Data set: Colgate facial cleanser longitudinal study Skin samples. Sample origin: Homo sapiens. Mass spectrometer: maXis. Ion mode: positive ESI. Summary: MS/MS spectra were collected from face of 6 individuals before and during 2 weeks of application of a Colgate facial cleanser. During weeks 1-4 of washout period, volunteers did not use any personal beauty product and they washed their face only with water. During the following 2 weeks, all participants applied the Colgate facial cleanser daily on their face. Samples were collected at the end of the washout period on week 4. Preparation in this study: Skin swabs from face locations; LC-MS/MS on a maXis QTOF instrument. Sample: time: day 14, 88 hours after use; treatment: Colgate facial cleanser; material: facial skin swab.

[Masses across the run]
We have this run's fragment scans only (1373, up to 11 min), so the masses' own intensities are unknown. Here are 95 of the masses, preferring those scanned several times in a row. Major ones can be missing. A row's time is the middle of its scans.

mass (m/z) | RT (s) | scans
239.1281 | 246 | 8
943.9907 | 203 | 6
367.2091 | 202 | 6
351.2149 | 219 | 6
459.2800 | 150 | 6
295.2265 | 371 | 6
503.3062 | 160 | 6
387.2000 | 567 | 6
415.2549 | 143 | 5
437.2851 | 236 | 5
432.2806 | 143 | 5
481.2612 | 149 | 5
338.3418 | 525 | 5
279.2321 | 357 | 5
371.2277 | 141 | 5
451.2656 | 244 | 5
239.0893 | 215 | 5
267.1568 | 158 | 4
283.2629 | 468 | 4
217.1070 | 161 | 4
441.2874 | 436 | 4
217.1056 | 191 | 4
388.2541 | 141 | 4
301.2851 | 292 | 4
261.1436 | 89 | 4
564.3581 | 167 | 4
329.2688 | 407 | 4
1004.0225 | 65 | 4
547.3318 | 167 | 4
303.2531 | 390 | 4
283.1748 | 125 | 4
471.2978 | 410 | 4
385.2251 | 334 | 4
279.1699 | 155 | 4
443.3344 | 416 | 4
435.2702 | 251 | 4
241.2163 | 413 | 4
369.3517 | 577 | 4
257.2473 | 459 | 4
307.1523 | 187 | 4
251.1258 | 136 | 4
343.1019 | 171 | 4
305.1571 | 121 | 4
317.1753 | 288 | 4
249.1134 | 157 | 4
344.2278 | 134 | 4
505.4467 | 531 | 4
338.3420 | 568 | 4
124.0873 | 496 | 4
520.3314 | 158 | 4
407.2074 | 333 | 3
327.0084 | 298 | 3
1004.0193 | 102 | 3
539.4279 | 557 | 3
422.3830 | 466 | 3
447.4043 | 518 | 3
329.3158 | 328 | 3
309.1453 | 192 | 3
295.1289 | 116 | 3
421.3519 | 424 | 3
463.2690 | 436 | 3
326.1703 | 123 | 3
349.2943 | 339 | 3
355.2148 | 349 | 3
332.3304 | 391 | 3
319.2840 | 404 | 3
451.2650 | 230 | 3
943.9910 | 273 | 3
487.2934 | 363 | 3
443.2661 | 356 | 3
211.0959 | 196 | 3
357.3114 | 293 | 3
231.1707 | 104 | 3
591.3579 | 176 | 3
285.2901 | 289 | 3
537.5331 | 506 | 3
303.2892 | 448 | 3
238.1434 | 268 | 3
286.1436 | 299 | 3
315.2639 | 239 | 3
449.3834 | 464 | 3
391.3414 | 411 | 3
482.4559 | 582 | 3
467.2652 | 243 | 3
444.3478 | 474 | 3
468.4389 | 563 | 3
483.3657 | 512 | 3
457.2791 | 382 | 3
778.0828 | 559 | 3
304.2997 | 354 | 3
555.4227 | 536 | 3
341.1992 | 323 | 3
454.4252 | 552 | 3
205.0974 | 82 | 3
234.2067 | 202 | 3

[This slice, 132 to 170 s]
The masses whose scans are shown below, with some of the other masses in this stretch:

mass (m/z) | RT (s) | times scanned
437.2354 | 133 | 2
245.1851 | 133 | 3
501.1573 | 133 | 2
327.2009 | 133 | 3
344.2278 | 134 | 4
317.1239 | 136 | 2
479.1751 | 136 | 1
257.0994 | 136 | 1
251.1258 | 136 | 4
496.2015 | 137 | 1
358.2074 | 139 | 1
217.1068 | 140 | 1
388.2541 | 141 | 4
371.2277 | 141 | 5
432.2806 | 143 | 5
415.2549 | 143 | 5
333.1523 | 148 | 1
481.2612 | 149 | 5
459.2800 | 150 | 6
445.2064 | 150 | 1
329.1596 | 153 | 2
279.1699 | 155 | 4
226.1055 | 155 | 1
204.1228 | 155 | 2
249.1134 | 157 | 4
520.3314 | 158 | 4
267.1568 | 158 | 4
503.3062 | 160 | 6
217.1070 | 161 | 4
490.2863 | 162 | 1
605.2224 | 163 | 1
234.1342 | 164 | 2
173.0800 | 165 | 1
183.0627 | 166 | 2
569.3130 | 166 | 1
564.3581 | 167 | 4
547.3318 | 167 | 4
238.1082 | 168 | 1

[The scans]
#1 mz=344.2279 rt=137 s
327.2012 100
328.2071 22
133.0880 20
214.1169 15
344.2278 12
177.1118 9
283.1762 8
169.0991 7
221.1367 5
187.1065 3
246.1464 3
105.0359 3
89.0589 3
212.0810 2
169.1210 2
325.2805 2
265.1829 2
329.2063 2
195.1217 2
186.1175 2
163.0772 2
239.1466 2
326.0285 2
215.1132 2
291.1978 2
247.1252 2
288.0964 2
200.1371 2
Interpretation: Peaks explained: 327.2012 C14H31O8+, 177.1118 C8H17O4+. C14H30O8, seen as [M+NH4]+; assigned to heptaethylene glycol, OCCOCCOCCOCCOCCOCCOCCO. Estimated probability 0.93. Class: Organooxygen compounds.
Possible structures for C14H30O8 [M+NH4]+ (probability):
  0.93 heptaethylene glycol, OCCOCCOCCOCCOCCOCCOCCO
  0.07 other

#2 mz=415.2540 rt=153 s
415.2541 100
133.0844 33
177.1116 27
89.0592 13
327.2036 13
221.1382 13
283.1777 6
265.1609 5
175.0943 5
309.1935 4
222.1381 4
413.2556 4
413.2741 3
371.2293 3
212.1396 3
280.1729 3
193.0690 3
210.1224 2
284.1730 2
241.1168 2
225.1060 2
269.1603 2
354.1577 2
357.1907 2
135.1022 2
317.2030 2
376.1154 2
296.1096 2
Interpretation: Fragment formulas: 221.1382 C10H21O5+, 177.1116 C8H17O4+, 133.0844 C6H13O3+, 89.0592 C4H9O2+. [M+H]+ of C18H38O10, probably Nonaethylene glycol, OCCOCCOCCOCCOCCOCCOCCOCCOCCO. Estimated probability 0.81. Class: Organooxygen compounds.
Possible structures for C18H38O10 [M+H]+ (probability):
  0.81 Nonaethylene glycol, OCCOCCOCCOCCOCCOCCOCCOCCOCCO
  0.19 other

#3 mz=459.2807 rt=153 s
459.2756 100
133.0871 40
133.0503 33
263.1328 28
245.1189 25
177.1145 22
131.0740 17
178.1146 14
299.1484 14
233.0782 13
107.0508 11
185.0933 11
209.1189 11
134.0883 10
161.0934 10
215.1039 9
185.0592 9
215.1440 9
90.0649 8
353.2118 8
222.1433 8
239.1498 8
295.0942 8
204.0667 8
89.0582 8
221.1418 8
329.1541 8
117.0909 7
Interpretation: Ion formula C20H43O11+; adduct and structure open. This scan alone may not settle the call.

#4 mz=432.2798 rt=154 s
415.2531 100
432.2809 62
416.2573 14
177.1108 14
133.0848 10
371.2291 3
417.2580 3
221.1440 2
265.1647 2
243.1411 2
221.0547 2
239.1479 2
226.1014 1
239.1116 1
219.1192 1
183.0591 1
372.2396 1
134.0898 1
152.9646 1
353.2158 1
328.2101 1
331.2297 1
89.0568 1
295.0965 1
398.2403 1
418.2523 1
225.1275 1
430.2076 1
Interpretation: Comes out with scan 2, and together they fit one molecule, C18H38O10, as [M+H]+ there and [M+NH4]+ here. Assigned ions: 415.2531 C18H39O10+, 177.1108 C8H17O4+, 133.0848 C6H13O3+. [M+NH4]+ of C18H38O10, probably Nonaethylene glycol, OCCOCCOCCOCCOCCOCCOCCOCCOCCO. Estimated probability 0.85. Class: Organooxygen compounds.
Possible structures for C18H38O10 [M+NH4]+ (probability):
  0.85 Nonaethylene glycol, OCCOCCOCCOCCOCCOCCOCCOCCOCCO
  0.15 other

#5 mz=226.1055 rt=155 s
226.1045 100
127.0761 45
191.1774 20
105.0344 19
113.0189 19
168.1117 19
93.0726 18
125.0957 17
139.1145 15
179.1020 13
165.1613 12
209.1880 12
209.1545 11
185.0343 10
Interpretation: Ion formula C9H17NNaO4+; adduct and structure open. Another ion of the same compound would help confirm this.

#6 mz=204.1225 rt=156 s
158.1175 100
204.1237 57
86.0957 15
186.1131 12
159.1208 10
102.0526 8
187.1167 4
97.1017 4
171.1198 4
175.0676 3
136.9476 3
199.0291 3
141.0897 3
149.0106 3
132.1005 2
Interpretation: Assigned ions: 186.1131 C9H16NO3+, 158.1175 C8H16NO2+, 86.0957 C5H12N+. Ion formula C9H18NO4+; adduct and structure open. Estimated probability 0.92. Class: Carboxylic acids and derivatives.

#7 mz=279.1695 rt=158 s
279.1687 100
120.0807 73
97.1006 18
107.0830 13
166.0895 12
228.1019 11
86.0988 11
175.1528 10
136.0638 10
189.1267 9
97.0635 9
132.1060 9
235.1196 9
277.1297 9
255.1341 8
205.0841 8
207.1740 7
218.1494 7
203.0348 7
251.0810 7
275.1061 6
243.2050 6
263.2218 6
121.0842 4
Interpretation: Assigned ions: 120.0807 C8H10N+, 97.1006 C7H13+. Likely formula C15H22N2O3 ([M+H]+, ion C15H23N2O3+). Estimated probability 0.72. Class: Carboxylic acids and derivatives.

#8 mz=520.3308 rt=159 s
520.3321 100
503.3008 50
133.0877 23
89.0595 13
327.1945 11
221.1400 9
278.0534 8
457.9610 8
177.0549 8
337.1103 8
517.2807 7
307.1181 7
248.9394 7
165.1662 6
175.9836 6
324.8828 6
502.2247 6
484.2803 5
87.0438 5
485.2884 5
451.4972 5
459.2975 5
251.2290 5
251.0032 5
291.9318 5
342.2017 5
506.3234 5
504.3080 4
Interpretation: Fragment formulas: 177.0549 C10H9O3+, 175.9836 C4H2NO7+, 89.0595 C4H9O2+, 87.0438 C4H7O2+. Tentative composition C22H50NO12+.

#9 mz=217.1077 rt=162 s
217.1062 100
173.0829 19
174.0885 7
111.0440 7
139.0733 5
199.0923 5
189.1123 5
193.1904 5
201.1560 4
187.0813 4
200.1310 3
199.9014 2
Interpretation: Ion formula C10H17O5+; adduct and structure open. This scan alone may not settle the call.

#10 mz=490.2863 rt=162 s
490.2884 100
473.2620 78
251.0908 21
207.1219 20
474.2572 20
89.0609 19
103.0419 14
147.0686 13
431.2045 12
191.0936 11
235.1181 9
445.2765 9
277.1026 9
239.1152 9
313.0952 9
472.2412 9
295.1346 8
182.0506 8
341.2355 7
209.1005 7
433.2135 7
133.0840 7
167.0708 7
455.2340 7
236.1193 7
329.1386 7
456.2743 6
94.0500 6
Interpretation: Tentative composition C20H44NO12+. Another ion of the same compound would help confirm this. Estimated probability 0.60.

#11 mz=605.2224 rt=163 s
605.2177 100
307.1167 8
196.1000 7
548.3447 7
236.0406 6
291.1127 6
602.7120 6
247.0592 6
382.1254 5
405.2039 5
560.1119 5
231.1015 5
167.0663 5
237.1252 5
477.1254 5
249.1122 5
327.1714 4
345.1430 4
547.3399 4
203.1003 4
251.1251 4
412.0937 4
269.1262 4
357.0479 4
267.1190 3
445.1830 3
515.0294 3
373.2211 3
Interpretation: Tentatively Lyoniresinol 9'-glucoside, COc1cc(C2c3c(cc(OC)c(O)c3OC)CC(CO)C2COC2OC(CO)C(O)C(O)C2O)cc(OC)c1O or a related isomer (C28H38O13, [M+Na]+). This scan alone may not settle the call. Estimated probability 0.50.

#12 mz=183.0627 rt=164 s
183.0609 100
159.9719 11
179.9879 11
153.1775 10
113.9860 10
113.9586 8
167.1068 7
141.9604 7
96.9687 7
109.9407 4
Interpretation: Reads as inorganic or metal-containing ion. This scan alone may not settle the call. Estimated probability 0.78.

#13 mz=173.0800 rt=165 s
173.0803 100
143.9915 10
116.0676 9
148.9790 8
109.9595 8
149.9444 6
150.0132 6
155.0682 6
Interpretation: Tentative composition C8H13O4+. This scan alone may not settle the call.

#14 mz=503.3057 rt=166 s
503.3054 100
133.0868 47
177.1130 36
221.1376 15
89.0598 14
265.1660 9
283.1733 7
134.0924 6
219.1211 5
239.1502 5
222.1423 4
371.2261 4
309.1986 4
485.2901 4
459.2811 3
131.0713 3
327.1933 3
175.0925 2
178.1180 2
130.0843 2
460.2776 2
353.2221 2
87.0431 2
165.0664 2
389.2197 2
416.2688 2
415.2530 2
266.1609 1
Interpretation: Fragment formulas: 221.1376 C10H21O5+, 177.1130 C8H17O4+, 133.0868 C6H13O3+, 89.0598 C4H9O2+. Ion formula C22H47O12+; adduct and structure open. Estimated probability 0.99. Class: Organooxygen compounds.

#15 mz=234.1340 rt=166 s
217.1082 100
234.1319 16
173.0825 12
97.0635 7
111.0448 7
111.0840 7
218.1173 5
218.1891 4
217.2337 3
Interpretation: Assigned product ions: 217.1082 C10H17O5+, 97.0635 C6H9O+. [M+NH4]+ of C10H16O5, probably Lactone G (AA-DEG), O=C1CCCCC(=O)OCCOCCO1. Estimated probability 0.89.
Possible structures for C10H16O5 [M+NH4]+ (probability):
  0.89 Lactone G (AA-DEG), O=C1CCCCC(=O)OCCOCCO1
  0.11 other

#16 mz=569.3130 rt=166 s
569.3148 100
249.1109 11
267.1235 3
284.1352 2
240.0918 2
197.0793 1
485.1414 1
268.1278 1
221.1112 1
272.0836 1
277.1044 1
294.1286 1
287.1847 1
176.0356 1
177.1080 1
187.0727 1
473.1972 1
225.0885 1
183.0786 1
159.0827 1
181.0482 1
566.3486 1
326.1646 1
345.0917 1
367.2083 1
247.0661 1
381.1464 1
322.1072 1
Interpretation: Tentatively dodecaethylene glycol, OCCOCCOCCOCCOCCOCCOCCOCCOCCOCCOCCOCCO (C24H50O13, [M+Na]+). Another ion of the same compound would help confirm this. Estimated probability 0.55.

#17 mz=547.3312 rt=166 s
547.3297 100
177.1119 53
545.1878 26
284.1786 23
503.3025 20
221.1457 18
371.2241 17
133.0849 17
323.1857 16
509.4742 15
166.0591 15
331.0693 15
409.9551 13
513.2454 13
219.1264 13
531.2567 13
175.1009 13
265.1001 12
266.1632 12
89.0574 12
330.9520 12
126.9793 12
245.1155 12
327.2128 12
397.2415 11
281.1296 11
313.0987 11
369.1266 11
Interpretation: Appears at about the same time as scan 16, and together they fit one molecule, C24H50O13, as [M+Na]+ there and [M+H]+ here. So this ion is probably C24H51O13+.

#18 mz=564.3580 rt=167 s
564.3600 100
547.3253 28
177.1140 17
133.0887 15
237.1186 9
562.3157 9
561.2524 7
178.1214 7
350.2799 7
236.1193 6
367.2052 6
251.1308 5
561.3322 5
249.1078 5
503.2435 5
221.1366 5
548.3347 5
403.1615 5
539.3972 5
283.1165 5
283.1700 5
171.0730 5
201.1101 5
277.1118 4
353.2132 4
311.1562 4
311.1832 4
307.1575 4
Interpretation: Comes out with scan 16, and together they fit one molecule, C24H50O13, as [M+Na]+ there and [M+NH4]+ here. That would make the ion C24H54NO13+.

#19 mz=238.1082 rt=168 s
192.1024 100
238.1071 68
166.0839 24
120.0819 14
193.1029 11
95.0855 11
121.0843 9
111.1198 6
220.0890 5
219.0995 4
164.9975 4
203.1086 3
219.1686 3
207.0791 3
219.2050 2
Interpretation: Likely formula C12H15NO4 ([M+H]+, ion C12H16NO4+). Estimated probability 0.92. Class: Carboxylic acids and derivatives. This scan alone may not settle the call.
Possible structures for C12H15NO4 [M+H]+ (probability):
  0.29 N-lactoyl-phenylalanine, CC(O)C(=O)NC(Cc1ccccc1)C(=O)O
  0.05 3-hydroxypropionyl phenylalanine, O=C(CCO)NC(Cc1ccccc1)C(=O)O
  0.66 other

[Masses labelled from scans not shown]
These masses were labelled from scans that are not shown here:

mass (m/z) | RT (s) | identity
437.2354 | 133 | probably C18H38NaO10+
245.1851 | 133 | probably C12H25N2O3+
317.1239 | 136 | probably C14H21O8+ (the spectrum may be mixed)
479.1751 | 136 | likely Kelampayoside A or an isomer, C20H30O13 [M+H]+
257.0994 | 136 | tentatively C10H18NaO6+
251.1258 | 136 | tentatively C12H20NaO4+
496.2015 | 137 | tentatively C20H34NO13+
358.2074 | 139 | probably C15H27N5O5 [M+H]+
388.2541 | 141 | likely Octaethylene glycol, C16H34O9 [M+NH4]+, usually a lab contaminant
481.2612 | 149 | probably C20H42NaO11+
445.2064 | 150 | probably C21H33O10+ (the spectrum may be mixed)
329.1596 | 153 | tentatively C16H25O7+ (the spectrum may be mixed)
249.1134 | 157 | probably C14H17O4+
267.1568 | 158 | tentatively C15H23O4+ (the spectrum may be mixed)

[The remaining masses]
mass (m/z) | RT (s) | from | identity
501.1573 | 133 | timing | probably [M+Na]+ of the molecule that gives 479.1751 (likely Kelampayoside A or an isomer)
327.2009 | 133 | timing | probably [M+H]+ of the molecule that gives 344.2278 (heptaethylene glycol), usually a lab contaminant
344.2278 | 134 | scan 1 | heptaethylene glycol, C14H30O8 [M+NH4]+, usually a lab contaminant
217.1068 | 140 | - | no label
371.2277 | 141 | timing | probably [M+H]+ of the molecule that gives 388.2541 (likely Octaethylene glycol), usually a lab contaminant
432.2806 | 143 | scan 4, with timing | probably [M+NH4]+ of the molecule that gives 415.2549 (likely Nonaethylene glycol), usually a lab contaminant
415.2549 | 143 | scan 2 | likely Nonaethylene glycol, C18H38O10 [M+H]+, usually a lab contaminant
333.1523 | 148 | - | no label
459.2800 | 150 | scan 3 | probably C20H43O11+, in a PEG-type series, so probably a contaminant
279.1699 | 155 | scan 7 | probably C15H22N2O3 [M+H]+
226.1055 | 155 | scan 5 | probably C9H17NNaO4+
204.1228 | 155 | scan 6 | C9H18NO4+
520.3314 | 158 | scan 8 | tentatively C22H50NO12+, in a PEG-type series, so probably a contaminant
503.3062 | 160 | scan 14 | C22H47O12+, in a PEG-type series, so probably a contaminant
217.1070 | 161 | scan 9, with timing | probably [M+H]+ of the molecule that gives 234.1342 (likely Lactone G (AA-DEG)), usually a lab contaminant
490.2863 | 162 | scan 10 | tentatively C20H44NO12+
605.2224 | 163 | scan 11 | tentatively Lyoniresinol 9'-glucoside or an isomer, C28H38O13 [M+Na]+
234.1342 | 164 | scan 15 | likely Lactone G (AA-DEG), C10H16O5 [M+NH4]+, usually a lab contaminant
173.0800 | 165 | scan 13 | tentatively C8H13O4+
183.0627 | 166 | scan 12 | probably an inorganic or metal-containing ion
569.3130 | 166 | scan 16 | tentatively dodecaethylene glycol, C24H50O13 [M+Na]+, usually a lab contaminant
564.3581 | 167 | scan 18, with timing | probably [M+NH4]+ of the molecule that gives 569.3130 (tentatively dodecaethylene glycol), usually a lab contaminant
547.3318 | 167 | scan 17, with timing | probably [M+H]+ of the molecule that gives 569.3130 (tentatively dodecaethylene glycol), usually a lab contaminant
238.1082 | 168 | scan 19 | probably C12H15NO4 [M+H]+

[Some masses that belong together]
- At 134 s, 2 masses probably come from one molecule, heptaethylene glycol (C14H30O8), usually a lab contaminant: 344.2278 [M+NH4]+ and 327.2009 [M+H]+.
- At 136 s, 2 masses probably come from one molecule, likely Kelampayoside A or an isomer (C20H30O13): 479.1751 [M+H]+ and 501.1573 [M+Na]+.
- At 141 s, 2 masses probably come from one molecule, likely Octaethylene glycol (C16H34O9), usually a lab contaminant: 388.2541 [M+NH4]+ and 371.2277 [M+H]+.
- At 143 s, 2 masses probably come from one molecule, likely Nonaethylene glycol (C18H38O10), usually a lab contaminant: 415.2549 [M+H]+ and 432.2806 [M+NH4]+.
- At 164 s, 2 masses probably come from one molecule, likely Lactone G (AA-DEG) (C10H16O5), usually a lab contaminant: 234.1342 [M+NH4]+ and 217.1070 [M+H]+.
- At 166 s, 3 masses probably come from one molecule, tentatively dodecaethylene glycol (C24H50O13), usually a lab contaminant: 569.3130 [M+Na]+, 547.3318 [M+H]+ and 564.3581 [M+NH4]+.